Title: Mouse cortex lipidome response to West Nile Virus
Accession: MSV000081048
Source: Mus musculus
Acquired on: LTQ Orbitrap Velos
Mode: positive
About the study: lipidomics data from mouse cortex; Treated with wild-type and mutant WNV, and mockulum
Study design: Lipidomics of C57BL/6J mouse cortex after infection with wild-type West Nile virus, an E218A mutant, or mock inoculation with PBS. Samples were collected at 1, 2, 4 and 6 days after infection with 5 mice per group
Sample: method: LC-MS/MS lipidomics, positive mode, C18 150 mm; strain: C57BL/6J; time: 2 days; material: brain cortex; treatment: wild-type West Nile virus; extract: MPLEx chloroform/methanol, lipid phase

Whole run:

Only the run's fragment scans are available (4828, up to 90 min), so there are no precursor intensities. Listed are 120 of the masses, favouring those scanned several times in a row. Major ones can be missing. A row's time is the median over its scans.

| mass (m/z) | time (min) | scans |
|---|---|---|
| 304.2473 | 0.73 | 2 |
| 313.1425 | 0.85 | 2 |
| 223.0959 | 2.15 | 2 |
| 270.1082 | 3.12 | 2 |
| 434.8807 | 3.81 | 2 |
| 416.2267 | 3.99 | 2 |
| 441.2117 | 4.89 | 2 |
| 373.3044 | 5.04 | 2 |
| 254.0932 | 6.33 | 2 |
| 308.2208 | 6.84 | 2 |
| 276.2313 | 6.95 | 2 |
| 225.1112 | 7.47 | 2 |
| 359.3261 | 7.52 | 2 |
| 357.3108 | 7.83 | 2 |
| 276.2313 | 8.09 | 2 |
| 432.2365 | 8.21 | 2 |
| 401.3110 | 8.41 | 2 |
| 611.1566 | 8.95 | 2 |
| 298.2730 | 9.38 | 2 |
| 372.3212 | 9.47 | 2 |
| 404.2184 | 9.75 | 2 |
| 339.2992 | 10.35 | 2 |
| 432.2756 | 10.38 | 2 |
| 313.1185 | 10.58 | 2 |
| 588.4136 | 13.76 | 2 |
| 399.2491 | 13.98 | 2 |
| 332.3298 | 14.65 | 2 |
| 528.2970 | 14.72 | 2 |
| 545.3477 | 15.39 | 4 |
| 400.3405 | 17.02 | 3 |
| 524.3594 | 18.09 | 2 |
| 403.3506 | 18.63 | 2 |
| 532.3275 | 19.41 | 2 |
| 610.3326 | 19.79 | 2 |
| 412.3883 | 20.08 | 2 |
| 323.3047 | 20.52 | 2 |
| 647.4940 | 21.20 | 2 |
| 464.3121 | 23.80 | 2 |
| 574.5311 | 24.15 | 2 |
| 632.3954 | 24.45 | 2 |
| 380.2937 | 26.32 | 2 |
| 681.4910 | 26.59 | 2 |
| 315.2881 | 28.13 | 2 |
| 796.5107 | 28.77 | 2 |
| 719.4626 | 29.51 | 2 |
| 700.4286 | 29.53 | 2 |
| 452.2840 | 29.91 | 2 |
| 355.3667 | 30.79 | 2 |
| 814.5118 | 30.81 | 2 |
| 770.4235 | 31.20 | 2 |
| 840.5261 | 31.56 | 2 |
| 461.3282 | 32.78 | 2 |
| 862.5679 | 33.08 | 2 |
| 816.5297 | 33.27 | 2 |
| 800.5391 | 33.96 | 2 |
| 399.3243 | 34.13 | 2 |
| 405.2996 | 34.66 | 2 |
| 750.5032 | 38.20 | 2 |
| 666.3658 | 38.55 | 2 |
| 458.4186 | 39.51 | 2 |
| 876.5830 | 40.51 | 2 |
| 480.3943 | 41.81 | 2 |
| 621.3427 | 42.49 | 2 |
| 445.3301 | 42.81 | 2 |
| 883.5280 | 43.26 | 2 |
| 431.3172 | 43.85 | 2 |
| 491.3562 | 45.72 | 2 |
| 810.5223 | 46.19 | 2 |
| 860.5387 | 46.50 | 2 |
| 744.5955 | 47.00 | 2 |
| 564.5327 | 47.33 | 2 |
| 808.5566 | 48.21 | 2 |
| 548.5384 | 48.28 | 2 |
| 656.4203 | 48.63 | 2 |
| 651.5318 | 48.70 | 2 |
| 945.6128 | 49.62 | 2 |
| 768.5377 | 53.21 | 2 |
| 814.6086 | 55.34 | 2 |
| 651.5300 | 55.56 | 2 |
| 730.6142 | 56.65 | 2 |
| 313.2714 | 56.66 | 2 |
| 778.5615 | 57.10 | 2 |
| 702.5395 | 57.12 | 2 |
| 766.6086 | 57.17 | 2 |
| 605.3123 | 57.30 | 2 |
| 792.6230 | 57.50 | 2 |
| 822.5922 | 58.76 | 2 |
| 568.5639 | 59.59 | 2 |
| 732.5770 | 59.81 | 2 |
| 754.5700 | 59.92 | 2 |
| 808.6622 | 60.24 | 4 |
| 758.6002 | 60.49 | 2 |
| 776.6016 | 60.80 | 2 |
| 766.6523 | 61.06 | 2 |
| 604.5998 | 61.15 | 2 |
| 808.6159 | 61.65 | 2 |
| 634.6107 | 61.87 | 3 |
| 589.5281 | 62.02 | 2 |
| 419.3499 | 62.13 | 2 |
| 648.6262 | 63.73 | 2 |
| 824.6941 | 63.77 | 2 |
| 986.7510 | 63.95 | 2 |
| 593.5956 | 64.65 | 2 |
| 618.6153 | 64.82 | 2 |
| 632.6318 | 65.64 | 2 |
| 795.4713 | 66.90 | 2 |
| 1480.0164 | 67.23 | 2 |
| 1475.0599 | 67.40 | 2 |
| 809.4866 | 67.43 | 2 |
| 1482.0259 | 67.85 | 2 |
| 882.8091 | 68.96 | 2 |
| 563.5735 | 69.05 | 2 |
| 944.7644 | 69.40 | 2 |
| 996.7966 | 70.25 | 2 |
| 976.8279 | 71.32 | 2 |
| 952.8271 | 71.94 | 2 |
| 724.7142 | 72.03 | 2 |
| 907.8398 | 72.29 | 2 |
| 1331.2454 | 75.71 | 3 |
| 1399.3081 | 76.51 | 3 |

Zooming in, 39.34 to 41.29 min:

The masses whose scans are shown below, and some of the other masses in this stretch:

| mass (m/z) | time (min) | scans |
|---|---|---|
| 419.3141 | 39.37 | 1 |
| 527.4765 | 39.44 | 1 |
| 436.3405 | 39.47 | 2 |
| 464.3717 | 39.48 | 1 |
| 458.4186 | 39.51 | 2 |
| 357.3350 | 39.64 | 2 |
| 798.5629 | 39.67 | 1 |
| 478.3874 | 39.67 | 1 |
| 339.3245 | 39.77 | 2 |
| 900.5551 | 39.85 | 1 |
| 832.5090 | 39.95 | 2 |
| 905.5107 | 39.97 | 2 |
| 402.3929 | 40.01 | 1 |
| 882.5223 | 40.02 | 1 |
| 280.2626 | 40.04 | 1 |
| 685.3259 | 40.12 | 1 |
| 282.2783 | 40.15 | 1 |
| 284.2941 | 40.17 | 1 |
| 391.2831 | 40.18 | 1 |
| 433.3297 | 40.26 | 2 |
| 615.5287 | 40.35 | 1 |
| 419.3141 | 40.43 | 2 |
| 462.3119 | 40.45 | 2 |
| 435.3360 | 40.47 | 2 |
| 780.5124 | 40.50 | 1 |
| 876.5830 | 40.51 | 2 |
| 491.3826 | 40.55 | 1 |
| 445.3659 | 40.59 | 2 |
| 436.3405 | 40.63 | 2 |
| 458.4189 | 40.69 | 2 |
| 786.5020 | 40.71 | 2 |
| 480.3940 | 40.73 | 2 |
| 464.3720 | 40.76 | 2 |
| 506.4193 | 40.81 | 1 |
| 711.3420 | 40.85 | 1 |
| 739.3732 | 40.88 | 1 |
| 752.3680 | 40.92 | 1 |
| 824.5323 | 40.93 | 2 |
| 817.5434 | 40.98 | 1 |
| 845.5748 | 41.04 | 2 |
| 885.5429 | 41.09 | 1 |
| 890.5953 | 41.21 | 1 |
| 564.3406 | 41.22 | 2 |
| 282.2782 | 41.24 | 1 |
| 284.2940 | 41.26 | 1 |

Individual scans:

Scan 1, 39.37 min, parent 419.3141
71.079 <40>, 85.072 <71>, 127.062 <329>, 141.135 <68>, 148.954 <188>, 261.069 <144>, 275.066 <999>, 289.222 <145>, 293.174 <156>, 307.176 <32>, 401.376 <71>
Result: Ion formula C26H43O4+; adduct and structure open. A better scan would help confirm this. Some main peaks are unassigned, so the spectrum may be mixed.

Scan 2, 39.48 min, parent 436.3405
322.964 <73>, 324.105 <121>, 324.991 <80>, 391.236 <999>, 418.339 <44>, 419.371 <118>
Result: Ion formula probably C26H46NO4+. A better scan would help confirm this. Some main peaks are unassigned, so the spectrum may be mixed.

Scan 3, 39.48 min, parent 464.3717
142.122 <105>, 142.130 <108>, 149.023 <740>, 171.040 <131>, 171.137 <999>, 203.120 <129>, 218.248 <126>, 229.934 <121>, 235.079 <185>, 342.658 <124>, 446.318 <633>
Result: Ion formula C28H50NO4+; adduct and structure open. A better scan would help confirm this.
Ranked candidates for C28H46O4 [M+NH4]+:
  0.24 Didecyl phthalate, CCCCCCCCCCOC(=O)c1ccccc1C(=O)OCCCCCCCCCC
  0.76 something else
Peak assignments:
  171.137: C10H19O2+
  149.023: C8H5O3+

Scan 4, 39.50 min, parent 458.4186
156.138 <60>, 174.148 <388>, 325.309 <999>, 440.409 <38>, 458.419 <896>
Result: C27H56NO4+; most likely C27H55NO4 as [M+H]+. No structure assigned. Class: Fatty Acyls.
Ranked candidates for C27H55NO4 [M+H]+:
  0.10 CCCCCCCCCCCCCCCCCC(=O)OC(C)CN(CC(C)O)CC(C)O (in silico)
  0.90 something else
Peak assignments:
  458.419: C27H56NO4+ precursor
  325.309: C21H41O2+
  174.148: C9H20NO2+
  156.138: C9H18NO+

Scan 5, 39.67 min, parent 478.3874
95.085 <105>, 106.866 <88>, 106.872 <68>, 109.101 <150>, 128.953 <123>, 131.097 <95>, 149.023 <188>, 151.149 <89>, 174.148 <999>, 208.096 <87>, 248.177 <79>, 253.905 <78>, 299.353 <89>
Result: Ion formula probably C29H52NO4+.
Peak assignments:
  208.096: C11H14NO3+
  174.148: C9H20NO2+
  149.023: C8H5O3+
  109.101: C8H13+
  95.085: C7H11+

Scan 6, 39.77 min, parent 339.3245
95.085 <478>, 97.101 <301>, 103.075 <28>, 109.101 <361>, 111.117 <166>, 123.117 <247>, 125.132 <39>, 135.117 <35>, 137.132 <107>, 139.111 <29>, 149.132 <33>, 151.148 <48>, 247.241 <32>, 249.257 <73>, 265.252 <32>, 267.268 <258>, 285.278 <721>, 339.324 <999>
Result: Ion formula C22H43O2+; adduct and structure open.
Peak assignments:
  339.324: C22H43O2+ precursor
  285.278: C18H37O2+
  267.268: C18H35O+
  265.252: C18H33O+
  249.257: C18H33+
  151.148: C11H19+
  149.132: C11H17+
  137.132: C10H17+
  135.117: C10H15+
  125.132: C9H17+
  123.117: C9H15+
  111.117: C8H15+
  109.101: C8H13+
  97.101: C7H13+
  95.085: C7H11+

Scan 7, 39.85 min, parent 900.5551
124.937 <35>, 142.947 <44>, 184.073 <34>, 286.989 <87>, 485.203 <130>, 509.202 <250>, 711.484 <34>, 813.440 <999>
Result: Ion formula probably C47H83NO13P+. This ion alone may not settle the call.

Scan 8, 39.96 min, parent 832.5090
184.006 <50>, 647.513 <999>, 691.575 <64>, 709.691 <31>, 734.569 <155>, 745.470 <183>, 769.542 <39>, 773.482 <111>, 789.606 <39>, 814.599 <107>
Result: Ion formula C46H75NO10P+; adduct and structure open. A better scan would help confirm this.
Peak assignments:
  647.513: C40H72O4P+

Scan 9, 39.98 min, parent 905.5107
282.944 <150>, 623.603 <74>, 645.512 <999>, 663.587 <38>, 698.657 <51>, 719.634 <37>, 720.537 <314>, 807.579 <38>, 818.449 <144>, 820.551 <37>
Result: C47H79NaO13P+; most likely C47H79O13P as [M+Na]+. No structure assigned. A better scan would help confirm this.
Peak assignments:
  282.944: C4H5NaO11P+

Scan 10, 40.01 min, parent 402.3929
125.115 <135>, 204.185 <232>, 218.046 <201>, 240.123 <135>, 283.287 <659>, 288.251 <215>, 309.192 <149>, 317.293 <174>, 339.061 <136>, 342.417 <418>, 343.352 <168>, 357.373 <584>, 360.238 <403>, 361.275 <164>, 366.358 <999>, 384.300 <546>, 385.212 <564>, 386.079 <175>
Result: Ion formula probably C24H52NO3+.

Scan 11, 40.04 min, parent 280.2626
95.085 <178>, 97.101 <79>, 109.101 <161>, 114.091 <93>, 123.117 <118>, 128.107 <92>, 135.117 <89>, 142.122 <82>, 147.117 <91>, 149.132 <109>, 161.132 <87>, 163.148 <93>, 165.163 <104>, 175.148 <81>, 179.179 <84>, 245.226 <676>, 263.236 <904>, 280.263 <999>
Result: Probably FA 18:2 amide, C18H33NO, as [M+H]+.
Peak assignments:
  280.263: C18H34NO+ precursor
  263.236: C18H31O+
  245.226: C18H29+
  179.179: C13H23+
  165.163: C12H21+
  163.148: C12H19+
  149.132: C11H17+
  147.117: C11H15+
  142.122: C8H16NO+
  135.117: C10H15+
  128.107: C7H14NO+
  123.117: C9H15+
  114.091: C6H12NO+
  109.101: C8H13+
  97.101: C7H13+
  95.085: C7H11+

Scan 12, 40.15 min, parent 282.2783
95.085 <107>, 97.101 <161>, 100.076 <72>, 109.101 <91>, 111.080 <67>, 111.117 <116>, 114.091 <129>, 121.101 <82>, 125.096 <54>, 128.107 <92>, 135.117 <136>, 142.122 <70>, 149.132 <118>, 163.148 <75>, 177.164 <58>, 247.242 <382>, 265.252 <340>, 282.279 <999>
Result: Tentatively the lipid FA 18:1 amide (C18H35NO, [M+H]+).
Peak assignments:
  282.279: C18H36NO+ precursor
  265.252: C18H33O+
  247.242: C18H31+
  149.132: C11H17+
  142.122: C8H16NO+
  135.117: C10H15+
  128.107: C7H14NO+
  125.096: C8H13O+
  121.101: C9H13+
  114.091: C6H12NO+
  111.117: C8H15+
  111.080: C7H11O+
  109.101: C8H13+
  100.076: C5H10NO+
  97.101: C7H13+
  95.085: C7H11+

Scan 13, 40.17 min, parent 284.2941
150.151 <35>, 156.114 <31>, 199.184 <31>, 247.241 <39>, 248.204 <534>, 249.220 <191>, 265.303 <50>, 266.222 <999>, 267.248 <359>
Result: Ion formula probably C18H38NO+. Some main peaks are unassigned, so the spectrum may be mixed.

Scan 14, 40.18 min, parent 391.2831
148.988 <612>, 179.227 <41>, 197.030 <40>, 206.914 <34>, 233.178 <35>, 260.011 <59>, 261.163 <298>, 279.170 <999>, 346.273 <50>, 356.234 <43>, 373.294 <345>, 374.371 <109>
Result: Ion formula probably C24H39O4+. A better scan would help confirm this. Some main peaks are unassigned, so the spectrum may be mixed.

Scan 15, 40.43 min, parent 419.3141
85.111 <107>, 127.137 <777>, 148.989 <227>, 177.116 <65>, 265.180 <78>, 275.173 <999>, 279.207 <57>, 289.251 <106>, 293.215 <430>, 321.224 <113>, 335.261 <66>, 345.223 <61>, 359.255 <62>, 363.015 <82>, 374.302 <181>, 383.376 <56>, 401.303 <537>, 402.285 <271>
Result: Ion formula probably C26H43O4+.

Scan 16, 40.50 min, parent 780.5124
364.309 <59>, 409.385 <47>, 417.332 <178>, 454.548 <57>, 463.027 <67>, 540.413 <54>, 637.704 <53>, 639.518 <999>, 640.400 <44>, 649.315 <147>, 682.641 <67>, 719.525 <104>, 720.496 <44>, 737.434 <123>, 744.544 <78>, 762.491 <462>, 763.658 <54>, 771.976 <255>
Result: Ion formula probably C43H75NO9P+. A better scan would help confirm this.

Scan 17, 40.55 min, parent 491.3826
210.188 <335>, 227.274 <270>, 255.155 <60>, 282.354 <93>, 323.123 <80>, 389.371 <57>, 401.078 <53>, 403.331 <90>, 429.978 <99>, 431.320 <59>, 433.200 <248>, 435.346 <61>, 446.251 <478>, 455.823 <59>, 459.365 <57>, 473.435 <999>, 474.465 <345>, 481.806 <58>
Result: Ion formula probably C29H51N2O4+. A better scan would help confirm this. Some main peaks are unassigned, so the spectrum may be mixed.

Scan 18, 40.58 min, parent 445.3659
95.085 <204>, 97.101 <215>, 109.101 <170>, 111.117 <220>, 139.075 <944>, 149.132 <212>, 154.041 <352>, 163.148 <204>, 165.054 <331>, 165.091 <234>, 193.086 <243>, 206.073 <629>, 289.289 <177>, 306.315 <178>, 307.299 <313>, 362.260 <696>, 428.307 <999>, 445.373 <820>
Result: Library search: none. Formula: undetermined. Low-mass fragments fit 163.148 C12H19+, 149.132 C11H17+, 111.117 C8H15+, 109.101 C8H13+, 97.101 C7H13+, 95.085 C7H11+.

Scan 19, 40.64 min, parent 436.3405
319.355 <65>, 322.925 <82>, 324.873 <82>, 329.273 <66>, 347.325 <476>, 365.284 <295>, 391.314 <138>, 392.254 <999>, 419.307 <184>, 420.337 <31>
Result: Ion formula probably C26H46NO4+. Some main peaks are unassigned, so the spectrum may be mixed.

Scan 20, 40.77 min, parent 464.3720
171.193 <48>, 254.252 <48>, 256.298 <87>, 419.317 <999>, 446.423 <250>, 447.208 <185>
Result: Ion formula C28H50NO4+; adduct and structure open. A better scan would help confirm this.

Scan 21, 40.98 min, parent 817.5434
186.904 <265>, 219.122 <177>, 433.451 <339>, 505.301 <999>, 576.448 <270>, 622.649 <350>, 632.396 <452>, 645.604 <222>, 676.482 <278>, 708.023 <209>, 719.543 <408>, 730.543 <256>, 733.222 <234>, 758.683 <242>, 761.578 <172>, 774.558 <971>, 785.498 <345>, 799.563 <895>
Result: Ion formula probably C48H73N4O7+. This ion alone may not settle the call.

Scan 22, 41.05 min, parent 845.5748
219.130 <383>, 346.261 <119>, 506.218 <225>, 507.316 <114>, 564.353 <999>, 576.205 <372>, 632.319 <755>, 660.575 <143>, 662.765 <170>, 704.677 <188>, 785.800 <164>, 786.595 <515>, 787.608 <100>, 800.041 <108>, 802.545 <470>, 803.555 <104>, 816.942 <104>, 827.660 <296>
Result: Ion formula probably C48H82N2O8P+. A better scan would help confirm this.

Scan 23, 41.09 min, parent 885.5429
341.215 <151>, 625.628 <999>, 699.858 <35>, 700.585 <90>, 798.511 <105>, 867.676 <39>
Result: C47H82O13P+; most likely C47H81O13P as [M+H]+. No structure assigned. A better scan would help confirm this.
Peak assignments:
  341.215: C15H33O8+

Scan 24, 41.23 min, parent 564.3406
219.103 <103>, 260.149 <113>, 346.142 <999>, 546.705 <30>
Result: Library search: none. Candidate ion formulas, none certain: C33H46N3O5+, score 0.18.

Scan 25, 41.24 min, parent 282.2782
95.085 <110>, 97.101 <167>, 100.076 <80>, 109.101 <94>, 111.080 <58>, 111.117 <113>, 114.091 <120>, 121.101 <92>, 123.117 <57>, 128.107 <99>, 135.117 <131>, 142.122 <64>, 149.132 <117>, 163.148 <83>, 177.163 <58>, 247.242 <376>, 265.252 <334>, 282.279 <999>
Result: Tentatively the lipid FA 18:1 amide (C18H35NO, [M+H]+).
Peak assignments:
  282.279: C18H36NO+ precursor
  265.252: C18H33O+
  247.242: C18H31+
  149.132: C11H17+
  142.122: C8H16NO+
  135.117: C10H15+
  128.107: C7H14NO+
  123.117: C9H15+
  121.101: C9H13+
  114.091: C6H12NO+
  111.117: C8H15+
  111.080: C7H11O+
  109.101: C8H13+
  100.076: C5H10NO+
  97.101: C7H13+
  95.085: C7H11+

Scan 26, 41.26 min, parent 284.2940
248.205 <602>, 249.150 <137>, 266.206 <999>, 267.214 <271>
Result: Ion formula probably C18H38NO+. A better scan would help confirm this. Some main peaks are unassigned, so the spectrum may be mixed.

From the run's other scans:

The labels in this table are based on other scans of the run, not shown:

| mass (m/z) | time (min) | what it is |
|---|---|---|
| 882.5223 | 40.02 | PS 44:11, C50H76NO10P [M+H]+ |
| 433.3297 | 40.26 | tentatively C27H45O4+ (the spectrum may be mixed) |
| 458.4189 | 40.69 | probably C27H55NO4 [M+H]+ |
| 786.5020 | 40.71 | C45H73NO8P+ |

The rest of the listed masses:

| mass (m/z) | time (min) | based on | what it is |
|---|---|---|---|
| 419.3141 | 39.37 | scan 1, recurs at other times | probably C26H43O4+ (the spectrum may be mixed) (perhaps background, or a peak's tail) |
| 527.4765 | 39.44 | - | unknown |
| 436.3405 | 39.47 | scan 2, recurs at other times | tentatively C26H46NO4+ (the spectrum may be mixed) (perhaps background, or a peak's tail) |
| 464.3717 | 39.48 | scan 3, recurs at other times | probably C28H50NO4+ (perhaps background, or a peak's tail) |
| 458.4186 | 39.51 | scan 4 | probably C27H55NO4 [M+H]+ |
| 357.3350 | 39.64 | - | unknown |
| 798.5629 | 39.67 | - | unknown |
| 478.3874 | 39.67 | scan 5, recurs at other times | tentatively C29H52NO4+ (perhaps background, or a peak's tail) |
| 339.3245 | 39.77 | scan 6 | C22H43O2+ |
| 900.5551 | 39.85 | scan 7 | tentatively C47H83NO13P+ |
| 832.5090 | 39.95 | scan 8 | probably C46H75NO10P+ |
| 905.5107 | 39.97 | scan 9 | probably C47H79O13P [M+Na]+ |
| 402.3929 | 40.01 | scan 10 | tentatively C24H52NO3+ |
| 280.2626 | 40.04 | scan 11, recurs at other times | likely FA 18:2 amide, C18H33NO [M+H]+ (perhaps background, or a peak's tail) |
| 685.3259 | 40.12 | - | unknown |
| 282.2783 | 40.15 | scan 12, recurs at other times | tentatively FA 18:1 amide, C18H35NO [M+H]+, usually a lab contaminant (perhaps background, or a peak's tail) |
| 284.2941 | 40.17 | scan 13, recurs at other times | tentatively C18H38NO+ (the spectrum may be mixed) (perhaps background, or a peak's tail) |
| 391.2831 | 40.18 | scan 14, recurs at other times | tentatively C24H39O4+ (the spectrum may be mixed) (perhaps background, or a peak's tail) |
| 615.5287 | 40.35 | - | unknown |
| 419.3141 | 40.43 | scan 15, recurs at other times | tentatively C26H43O4+ (perhaps background, or a peak's tail) |
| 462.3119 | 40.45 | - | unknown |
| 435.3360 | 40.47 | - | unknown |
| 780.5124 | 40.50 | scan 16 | tentatively C43H75NO9P+ |
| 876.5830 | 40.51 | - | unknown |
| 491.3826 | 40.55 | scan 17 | tentatively C29H51N2O4+ (the spectrum may be mixed) |
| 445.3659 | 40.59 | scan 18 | unknown |
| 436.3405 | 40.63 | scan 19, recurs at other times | tentatively C26H46NO4+ (the spectrum may be mixed) (perhaps background, or a peak's tail) |
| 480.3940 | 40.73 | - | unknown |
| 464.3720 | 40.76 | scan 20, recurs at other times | probably C28H50NO4+ (perhaps background, or a peak's tail) |
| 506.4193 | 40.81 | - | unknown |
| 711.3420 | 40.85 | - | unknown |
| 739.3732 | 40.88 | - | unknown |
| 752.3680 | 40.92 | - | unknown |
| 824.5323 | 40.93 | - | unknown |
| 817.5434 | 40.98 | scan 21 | tentatively C48H73N4O7+ |
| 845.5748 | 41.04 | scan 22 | tentatively C48H82N2O8P+ |
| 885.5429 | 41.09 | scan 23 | probably C47H81O13P [M+H]+ |
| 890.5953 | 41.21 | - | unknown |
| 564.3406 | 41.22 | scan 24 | unknown |
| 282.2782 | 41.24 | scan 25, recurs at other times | tentatively FA 18:1 amide, C18H35NO [M+H]+, usually a lab contaminant (perhaps background, or a peak's tail) |
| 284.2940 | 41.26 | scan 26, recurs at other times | tentatively C18H38NO+ (the spectrum may be mixed) (perhaps background, or a peak's tail) |